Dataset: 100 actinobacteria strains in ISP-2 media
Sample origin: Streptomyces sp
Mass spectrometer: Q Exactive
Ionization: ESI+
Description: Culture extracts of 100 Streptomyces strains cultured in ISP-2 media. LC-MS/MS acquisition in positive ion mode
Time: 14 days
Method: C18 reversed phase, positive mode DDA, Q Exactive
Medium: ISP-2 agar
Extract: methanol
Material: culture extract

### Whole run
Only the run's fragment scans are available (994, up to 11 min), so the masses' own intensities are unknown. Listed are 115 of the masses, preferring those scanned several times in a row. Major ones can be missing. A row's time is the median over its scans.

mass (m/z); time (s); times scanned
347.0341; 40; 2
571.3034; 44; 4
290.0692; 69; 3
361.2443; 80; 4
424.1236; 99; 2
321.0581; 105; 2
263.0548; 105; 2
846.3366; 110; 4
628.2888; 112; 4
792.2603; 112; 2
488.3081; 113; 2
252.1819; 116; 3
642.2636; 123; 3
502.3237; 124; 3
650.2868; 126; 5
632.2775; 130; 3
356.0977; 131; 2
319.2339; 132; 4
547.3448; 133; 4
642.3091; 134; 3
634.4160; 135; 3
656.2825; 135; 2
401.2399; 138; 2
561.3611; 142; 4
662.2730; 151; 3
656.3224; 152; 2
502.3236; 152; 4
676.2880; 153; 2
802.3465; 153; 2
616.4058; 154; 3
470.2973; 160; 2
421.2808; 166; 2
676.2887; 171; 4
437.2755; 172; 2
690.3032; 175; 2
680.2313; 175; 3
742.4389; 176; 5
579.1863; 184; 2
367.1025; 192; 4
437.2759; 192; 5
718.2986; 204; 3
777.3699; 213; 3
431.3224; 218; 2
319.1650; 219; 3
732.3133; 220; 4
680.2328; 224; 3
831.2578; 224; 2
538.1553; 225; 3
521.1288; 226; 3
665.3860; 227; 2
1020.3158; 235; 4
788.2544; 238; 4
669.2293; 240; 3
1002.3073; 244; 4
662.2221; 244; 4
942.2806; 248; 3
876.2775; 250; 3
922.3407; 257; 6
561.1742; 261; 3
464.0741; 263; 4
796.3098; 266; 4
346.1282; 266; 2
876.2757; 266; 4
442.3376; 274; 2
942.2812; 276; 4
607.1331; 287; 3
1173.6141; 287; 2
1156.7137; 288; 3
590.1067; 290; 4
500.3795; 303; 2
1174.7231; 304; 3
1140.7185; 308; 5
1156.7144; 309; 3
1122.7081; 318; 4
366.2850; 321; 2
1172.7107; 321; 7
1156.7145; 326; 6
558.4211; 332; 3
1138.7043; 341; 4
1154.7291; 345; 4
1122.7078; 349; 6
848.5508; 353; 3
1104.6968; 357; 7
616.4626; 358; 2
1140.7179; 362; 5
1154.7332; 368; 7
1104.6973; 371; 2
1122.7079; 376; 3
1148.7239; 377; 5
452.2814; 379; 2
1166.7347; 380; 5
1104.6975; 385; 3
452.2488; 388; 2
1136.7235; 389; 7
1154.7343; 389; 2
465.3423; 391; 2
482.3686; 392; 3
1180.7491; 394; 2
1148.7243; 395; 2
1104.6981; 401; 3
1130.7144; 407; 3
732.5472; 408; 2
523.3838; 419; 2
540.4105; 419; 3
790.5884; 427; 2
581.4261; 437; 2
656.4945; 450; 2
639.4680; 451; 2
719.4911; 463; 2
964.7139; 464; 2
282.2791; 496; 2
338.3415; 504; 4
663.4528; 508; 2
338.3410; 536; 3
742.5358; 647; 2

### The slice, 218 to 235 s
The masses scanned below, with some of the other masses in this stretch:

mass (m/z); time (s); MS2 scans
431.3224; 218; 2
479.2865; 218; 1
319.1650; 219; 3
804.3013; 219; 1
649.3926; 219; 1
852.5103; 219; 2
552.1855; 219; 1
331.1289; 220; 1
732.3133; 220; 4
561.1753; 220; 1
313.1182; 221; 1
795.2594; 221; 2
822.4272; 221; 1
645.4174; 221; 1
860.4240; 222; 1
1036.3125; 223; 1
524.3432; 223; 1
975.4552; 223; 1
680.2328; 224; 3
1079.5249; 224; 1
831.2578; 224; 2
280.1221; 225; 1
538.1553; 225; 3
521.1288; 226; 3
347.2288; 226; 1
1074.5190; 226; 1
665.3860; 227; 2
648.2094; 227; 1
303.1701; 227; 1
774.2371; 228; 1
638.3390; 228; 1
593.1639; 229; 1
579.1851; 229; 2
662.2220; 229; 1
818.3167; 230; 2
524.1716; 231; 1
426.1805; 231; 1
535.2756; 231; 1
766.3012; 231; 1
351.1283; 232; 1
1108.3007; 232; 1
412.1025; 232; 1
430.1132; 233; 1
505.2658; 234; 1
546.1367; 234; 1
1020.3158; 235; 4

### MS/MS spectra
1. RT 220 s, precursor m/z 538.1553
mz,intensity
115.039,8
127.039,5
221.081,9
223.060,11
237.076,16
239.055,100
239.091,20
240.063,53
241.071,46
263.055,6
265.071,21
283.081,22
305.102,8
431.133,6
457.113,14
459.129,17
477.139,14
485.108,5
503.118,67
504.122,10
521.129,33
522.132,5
C24H28NO13+; most likely C24H24O13 as [M+NH4]+. No structure assigned.
Peaks:
115.039 C5H7O3+
127.039 C6H7O3+
221.081 C12H13O4+
223.060 C11H11O5+
237.076 C12H13O5+
239.055 C11H11O6+
239.091 C12H15O5+
240.063 C11H12O6+•
241.071 C11H13O6+
263.055 C13H11O6+
265.071 C13H13O6+
283.081 C13H15O7+
305.102 C16H17O6+
431.133 C22H23O9+ loss of C2H5NO4
457.113 C23H21O10+
459.129 C23H23O10+ loss of CH5NO3
477.139 C23H25O11+ loss of CH3NO2
485.108 C24H21O11+ loss of 2 H2O + NH3
503.118 C24H23O12+ loss of H2O + NH3
521.129 C24H25O13+ loss of NH3

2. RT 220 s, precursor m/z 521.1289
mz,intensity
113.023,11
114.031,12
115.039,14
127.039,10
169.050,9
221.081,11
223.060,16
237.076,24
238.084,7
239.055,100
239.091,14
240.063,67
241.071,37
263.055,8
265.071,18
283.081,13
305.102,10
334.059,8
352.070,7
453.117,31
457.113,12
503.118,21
Comes out with scan 1, and the two masses fit one molecule, C24H24O13, as [M+NH4]+ there and [M+H]+ here. The ion is then C24H25O13+.
Peaks:
113.023 C5H5O3+
115.039 C5H7O3+
127.039 C6H7O3+
169.050 C8H9O4+
221.081 C12H13O4+
223.060 C11H11O5+
237.076 C12H13O5+
239.055 C11H11O6+
239.091 C12H15O5+
240.063 C11H12O6+•
241.071 C11H13O6+
263.055 C13H11O6+
265.071 C13H13O6+
283.081 C13H15O7+
305.102 C16H17O6+
457.113 C23H21O10+ loss of CH2O2 + H2O
503.118 C24H23O12+ loss of H2O

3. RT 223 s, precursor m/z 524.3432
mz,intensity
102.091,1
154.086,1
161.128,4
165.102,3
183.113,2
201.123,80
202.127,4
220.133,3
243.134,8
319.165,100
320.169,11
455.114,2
Not annotated.

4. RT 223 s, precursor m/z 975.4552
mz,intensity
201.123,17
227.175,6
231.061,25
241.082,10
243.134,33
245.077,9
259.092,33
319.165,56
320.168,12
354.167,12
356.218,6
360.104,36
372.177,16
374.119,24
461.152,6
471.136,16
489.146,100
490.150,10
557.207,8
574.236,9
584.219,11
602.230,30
Tentative composition C47H63N10O13+. Another ion of the same compound would help confirm this.
Peaks:
201.123 C9H17N2O3+
227.175 C12H23N2O2+
231.061 C8H11N2O6+
241.082 C10H13N2O5+
243.134 C11H19N2O4+
259.092 C10H15N2O6+

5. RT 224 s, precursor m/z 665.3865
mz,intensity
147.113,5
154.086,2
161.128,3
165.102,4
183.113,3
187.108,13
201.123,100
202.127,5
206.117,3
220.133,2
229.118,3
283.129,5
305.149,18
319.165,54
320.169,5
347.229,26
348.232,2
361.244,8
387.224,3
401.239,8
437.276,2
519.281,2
C32H53N6O9+; most likely C32H52N6O9 as [M+H]+. No structure assigned.
Peaks:
147.113 C6H15N2O2+
187.108 C8H15N2O3+
201.123 C9H17N2O3+
283.129 C13H19N2O5+
347.229 C15H31N4O5+
361.244 C16H33N4O5+
401.239 C18H33N4O6+

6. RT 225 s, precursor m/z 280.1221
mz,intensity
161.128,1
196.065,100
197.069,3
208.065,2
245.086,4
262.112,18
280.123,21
C12H18N5OS+; most likely C12H17N5OS as [M+H]+. No structure assigned.
Peaks:
196.065 C7H10N5S+ loss of C5H8O
262.112 C12H16N5S+ loss of H2O
280.123 C12H18N5OS+ (precursor)
Chance of each structure for C12H17N5OS [M+H]+:
0.19 CSc1nc(NCC=C(C)CO)c2c(ncn2C)n1
0.06 CSc1nc(NCC=C(C)CO)c2ncn(C)c2n1 (in silico)
0.04 CSc1nc(N(C)CC=C(C)CO)c2[nH]cnc2n1 (in silico)
0.71 other

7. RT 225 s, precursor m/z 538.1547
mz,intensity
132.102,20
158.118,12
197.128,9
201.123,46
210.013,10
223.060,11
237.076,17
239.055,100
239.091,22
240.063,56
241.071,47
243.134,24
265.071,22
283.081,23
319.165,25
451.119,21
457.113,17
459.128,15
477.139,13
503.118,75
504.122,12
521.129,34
C24H28NO13+; most likely C24H24O13 as [M+NH4]+. No structure assigned.
Peaks:
158.118 C8H16NO2+
223.060 C11H11O5+
237.076 C12H13O5+
239.055 C11H11O6+
239.091 C12H15O5+
240.063 C11H12O6+•
241.071 C11H13O6+
265.071 C13H13O6+
283.081 C13H15O7+
457.113 C23H21O10+
459.128 C23H23O10+ loss of CH5NO3
477.139 C23H25O11+ loss of CH3NO2
503.118 C24H23O12+ loss of H2O + NH3
521.129 C24H25O13+ loss of NH3

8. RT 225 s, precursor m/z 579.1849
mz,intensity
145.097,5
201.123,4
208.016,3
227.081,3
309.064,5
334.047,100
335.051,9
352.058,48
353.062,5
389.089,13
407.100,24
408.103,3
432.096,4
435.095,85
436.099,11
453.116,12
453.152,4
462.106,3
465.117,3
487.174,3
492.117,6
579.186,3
Tentative composition C26H31N2O13+. Another ion of the same compound would help confirm this.
Peaks:
145.097 C6H13N2O2+
352.058 C19H12O7+•
435.095 C23H17NO8+•
453.116 C24H21O9+
579.186 C26H31N2O13+ (precursor)

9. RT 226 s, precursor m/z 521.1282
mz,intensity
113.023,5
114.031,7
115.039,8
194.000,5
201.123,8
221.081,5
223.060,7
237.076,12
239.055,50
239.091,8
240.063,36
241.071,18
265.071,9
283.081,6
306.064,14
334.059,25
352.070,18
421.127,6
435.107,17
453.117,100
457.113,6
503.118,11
Elutes with scan 1, and together they fit one molecule, C24H24O13, as [M+NH4]+ there and [M+H]+ here. So this ion is probably C24H25O13+.

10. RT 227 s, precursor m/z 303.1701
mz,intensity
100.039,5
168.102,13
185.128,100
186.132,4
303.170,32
C17H23N2O3+; most likely C17H22N2O3 as [M+H]+. No structure assigned. Likely class: Benzene and substituted derivatives.
Peaks:
100.039 C4H6NO2+
168.102 C9H14NO2+ loss of C8H9NO
185.128 C9H17N2O2+ loss of C8H6O
303.170 C17H23N2O3+ (precursor)
Chance of each structure for C17H22N2O3 [M+H]+:
0.23 O=C(Cc1ccccc1)NCCCCCN1C(=O)CCC1=O (in silico)
0.77 other

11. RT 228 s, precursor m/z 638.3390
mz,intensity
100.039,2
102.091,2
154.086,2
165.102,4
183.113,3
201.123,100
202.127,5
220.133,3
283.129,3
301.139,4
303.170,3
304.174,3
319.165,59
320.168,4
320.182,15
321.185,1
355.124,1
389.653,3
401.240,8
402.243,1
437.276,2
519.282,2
Not annotated.

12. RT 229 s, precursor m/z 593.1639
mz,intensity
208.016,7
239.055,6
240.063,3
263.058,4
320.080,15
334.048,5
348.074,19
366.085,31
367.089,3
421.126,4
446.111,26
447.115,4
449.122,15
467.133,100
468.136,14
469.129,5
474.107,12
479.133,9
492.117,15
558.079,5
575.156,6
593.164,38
Ranked ion formulas (unconfirmed): C23H33N2O14S+, score 0.14.

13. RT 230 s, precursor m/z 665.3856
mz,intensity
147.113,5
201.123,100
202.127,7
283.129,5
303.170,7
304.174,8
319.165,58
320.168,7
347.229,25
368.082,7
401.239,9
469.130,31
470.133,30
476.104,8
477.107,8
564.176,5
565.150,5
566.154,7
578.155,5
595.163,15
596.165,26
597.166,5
Tentative composition C32H53N6O9+.
Peaks:
147.113 C6H15N2O2+
201.123 C9H17N2O3+
303.170 C17H23N2O3+
347.229 C15H31N4O5+
368.082 C13H14N5O8+
401.239 C18H33N4O6+
Chance of each structure for C32H52N6O9 [M+H]+:
0.08 legonoxamine H, O=CNCCCCCN(O)C(=O)CCC(=O)NCCCCCN(O)C(=O)CCC(=O)NCCCCCN(O)C(=O)Cc1ccccc1
0.08 CC(=O)NCCCCCN(O)C(=O)CC(=O)NCCCCCN(O)C(=O)CCC(=O)NCCCCCN(O)C(=O)Cc1ccccc1 (in silico)
0.84 other

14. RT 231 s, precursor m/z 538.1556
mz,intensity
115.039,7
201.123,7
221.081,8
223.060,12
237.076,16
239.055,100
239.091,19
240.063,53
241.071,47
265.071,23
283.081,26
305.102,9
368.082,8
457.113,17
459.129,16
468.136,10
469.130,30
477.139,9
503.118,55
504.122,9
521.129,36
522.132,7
C24H28NO13+; most likely C24H24O13 as [M+NH4]+. No structure assigned.
Peaks:
115.039 C5H7O3+
221.081 C12H13O4+
223.060 C11H11O5+
237.076 C12H13O5+
239.055 C11H11O6+
239.091 C12H15O5+
240.063 C11H12O6+•
241.071 C11H13O6+
265.071 C13H13O6+
283.081 C13H15O7+
305.102 C16H17O6+
368.082 C12H18NO12+ loss of C12H10O
457.113 C23H21O10+
459.129 C23H23O10+ loss of CH5NO3
477.139 C23H25O11+ loss of CH3NO2
503.118 C24H23O12+ loss of H2O + NH3
521.129 C24H25O13+ loss of NH3

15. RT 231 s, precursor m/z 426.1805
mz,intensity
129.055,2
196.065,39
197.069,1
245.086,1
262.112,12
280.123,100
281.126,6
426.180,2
C18H28N5O5S+; most likely C18H27N5O5S as [M+H]+. No structure assigned.
Peaks:
196.065 C7H10N5S+
280.123 C12H18N5OS+ loss of C6H10O4
426.180 C18H28N5O5S+ (precursor)

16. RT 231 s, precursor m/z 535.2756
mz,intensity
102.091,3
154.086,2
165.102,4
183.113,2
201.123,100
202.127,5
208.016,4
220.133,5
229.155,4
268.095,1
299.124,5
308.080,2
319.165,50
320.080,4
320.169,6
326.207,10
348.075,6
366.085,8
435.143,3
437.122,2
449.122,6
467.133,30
The ion is C26H39N4O8+. Likely class: Benzene and substituted derivatives.
Peaks:
201.123 C9H17N2O3+
220.133 C13H18NO2+
299.124 C13H19N2O6+
319.165 C17H23N2O4+
326.207 C16H28N3O4+
Chance of each structure for C26H38N4O8 [M+H]+:
0.10 O=C(CCC(=O)N(O)CCCC(O)CN1C(=O)CCC1=O)NCCCCCN(O)C(=O)Cc1ccccc1 (in silico)
0.04 O=C(CCC(=O)N(O)CCCCCN1C(=O)CCC1=O)NCCCCCN(O)C(=O)Cc1ccccc1O (in silico)
0.86 other

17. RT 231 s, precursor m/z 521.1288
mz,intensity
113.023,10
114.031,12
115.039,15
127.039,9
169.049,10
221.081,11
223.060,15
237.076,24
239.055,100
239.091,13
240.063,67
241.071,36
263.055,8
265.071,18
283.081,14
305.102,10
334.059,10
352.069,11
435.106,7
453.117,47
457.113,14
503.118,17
Comes out with scan 1, and the two masses fit one molecule, C24H24O13, as [M+NH4]+ there and [M+H]+ here. That would make the ion C24H25O13+.
Peaks:
113.023 C5H5O3+
115.039 C5H7O3+
127.039 C6H7O3+
169.049 C8H9O4+
221.081 C12H13O4+
223.060 C11H11O5+
237.076 C12H13O5+
239.055 C11H11O6+
239.091 C12H15O5+
240.063 C11H12O6+•
241.071 C11H13O6+
263.055 C13H11O6+
265.071 C13H13O6+
283.081 C13H15O7+
305.102 C16H17O6+
457.113 C23H21O10+ loss of CH2O2 + H2O
503.118 C24H23O12+ loss of H2O

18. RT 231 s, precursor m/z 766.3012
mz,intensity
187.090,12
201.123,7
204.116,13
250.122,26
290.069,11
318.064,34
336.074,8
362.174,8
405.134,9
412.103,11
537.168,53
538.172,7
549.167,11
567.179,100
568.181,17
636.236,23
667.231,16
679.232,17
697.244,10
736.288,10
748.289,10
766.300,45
Losses from the precursor: H2O to 748.289, CH2O to 736.288.

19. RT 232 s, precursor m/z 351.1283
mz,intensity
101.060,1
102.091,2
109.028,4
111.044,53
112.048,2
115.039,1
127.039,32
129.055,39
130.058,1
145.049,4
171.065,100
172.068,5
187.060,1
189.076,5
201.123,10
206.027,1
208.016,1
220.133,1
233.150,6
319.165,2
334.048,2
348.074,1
C14H23O10+; most likely C14H22O10 as [M+H]+. No structure assigned.
Peaks:
111.044 C6H7O2+
127.039 C6H7O3+
129.055 C6H9O3+
171.065 C8H11O4+ loss of C6H12O6
189.076 C8H13O5+ loss of C6H10O5

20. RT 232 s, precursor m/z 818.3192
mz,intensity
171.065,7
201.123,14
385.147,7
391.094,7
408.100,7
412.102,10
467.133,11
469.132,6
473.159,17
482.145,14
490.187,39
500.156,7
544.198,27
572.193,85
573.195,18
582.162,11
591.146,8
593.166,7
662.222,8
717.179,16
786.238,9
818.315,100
No annotation.

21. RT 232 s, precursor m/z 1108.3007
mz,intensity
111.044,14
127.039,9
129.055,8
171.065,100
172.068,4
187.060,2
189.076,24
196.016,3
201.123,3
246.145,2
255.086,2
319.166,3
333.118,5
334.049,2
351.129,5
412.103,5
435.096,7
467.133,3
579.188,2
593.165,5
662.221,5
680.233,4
Small ions: 129.055 C6H9O3+, 127.039 C6H7O3+, 111.044 C6H7O2+.

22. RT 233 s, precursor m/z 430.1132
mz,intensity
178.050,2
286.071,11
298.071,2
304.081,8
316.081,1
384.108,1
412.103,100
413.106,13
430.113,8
Formula only (level 4): ion C21H20NO9+; adduct uncertain.
Peaks:
286.071 C15H12NO5+ loss of C6H8O4
304.081 C15H14NO6+ loss of C6H6O3
412.103 C21H18NO8+ loss of H2O
430.113 C21H20NO9+ (precursor)

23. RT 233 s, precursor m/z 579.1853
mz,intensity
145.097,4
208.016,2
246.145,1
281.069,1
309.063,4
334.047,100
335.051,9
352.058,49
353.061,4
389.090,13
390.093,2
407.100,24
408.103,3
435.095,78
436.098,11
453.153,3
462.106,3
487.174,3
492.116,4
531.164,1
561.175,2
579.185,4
Tentative composition C26H31N2O13+. Another ion of the same compound would help confirm this.
Peaks:
145.097 C6H13N2O2+
352.058 C19H12O7+•
435.095 C23H17NO8+•
579.185 C26H31N2O13+ (precursor)

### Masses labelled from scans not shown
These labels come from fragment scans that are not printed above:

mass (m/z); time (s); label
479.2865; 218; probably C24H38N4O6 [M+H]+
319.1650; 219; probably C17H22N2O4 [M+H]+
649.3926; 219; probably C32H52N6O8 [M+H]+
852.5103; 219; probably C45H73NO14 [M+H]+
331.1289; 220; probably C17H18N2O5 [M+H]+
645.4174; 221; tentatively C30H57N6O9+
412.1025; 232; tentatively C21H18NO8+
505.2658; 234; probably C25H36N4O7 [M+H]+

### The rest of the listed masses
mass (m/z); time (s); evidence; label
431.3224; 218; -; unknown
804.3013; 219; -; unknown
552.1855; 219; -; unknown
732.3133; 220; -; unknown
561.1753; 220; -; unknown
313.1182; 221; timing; probably [M+H-H2O]+ of the molecule that gives 331.1289 (C17H18N2O5)
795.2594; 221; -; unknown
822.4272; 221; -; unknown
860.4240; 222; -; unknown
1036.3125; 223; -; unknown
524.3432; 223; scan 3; unknown
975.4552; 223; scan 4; tentatively C47H63N10O13+
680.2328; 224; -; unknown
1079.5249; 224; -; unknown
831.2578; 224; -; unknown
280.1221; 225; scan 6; probably C12H17N5OS [M+H]+
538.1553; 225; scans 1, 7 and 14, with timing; probably [M+NH4]+ of the molecule that gives 521.1288 (C24H24O13)
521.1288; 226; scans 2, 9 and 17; probably C24H24O13 [M+H]+
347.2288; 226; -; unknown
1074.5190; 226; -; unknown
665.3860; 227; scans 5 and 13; probably C32H52N6O9 [M+H]+
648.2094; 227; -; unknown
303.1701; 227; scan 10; probably C17H22N2O3 [M+H]+
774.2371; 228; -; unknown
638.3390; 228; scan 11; unknown
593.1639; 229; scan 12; unknown
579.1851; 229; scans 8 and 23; tentatively C26H31N2O13+
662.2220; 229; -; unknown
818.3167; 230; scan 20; unknown
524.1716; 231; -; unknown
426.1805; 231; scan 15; probably C18H27N5O5S [M+H]+
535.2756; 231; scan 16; C26H39N4O8+
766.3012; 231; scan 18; unknown
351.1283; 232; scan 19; probably C14H22O10 [M+H]+
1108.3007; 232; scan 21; unknown
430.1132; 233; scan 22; C21H20NO9+
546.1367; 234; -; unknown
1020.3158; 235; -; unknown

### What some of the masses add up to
- At 220 s, 2 masses probably come from one molecule, C17H18N2O5: 331.1289 [M+H]+ and 313.1182 [M+H-H2O]+.
- At 226 s, 2 masses probably come from one molecule, C24H24O13: 521.1288 [M+H]+ and 538.1553 [M+NH4]+.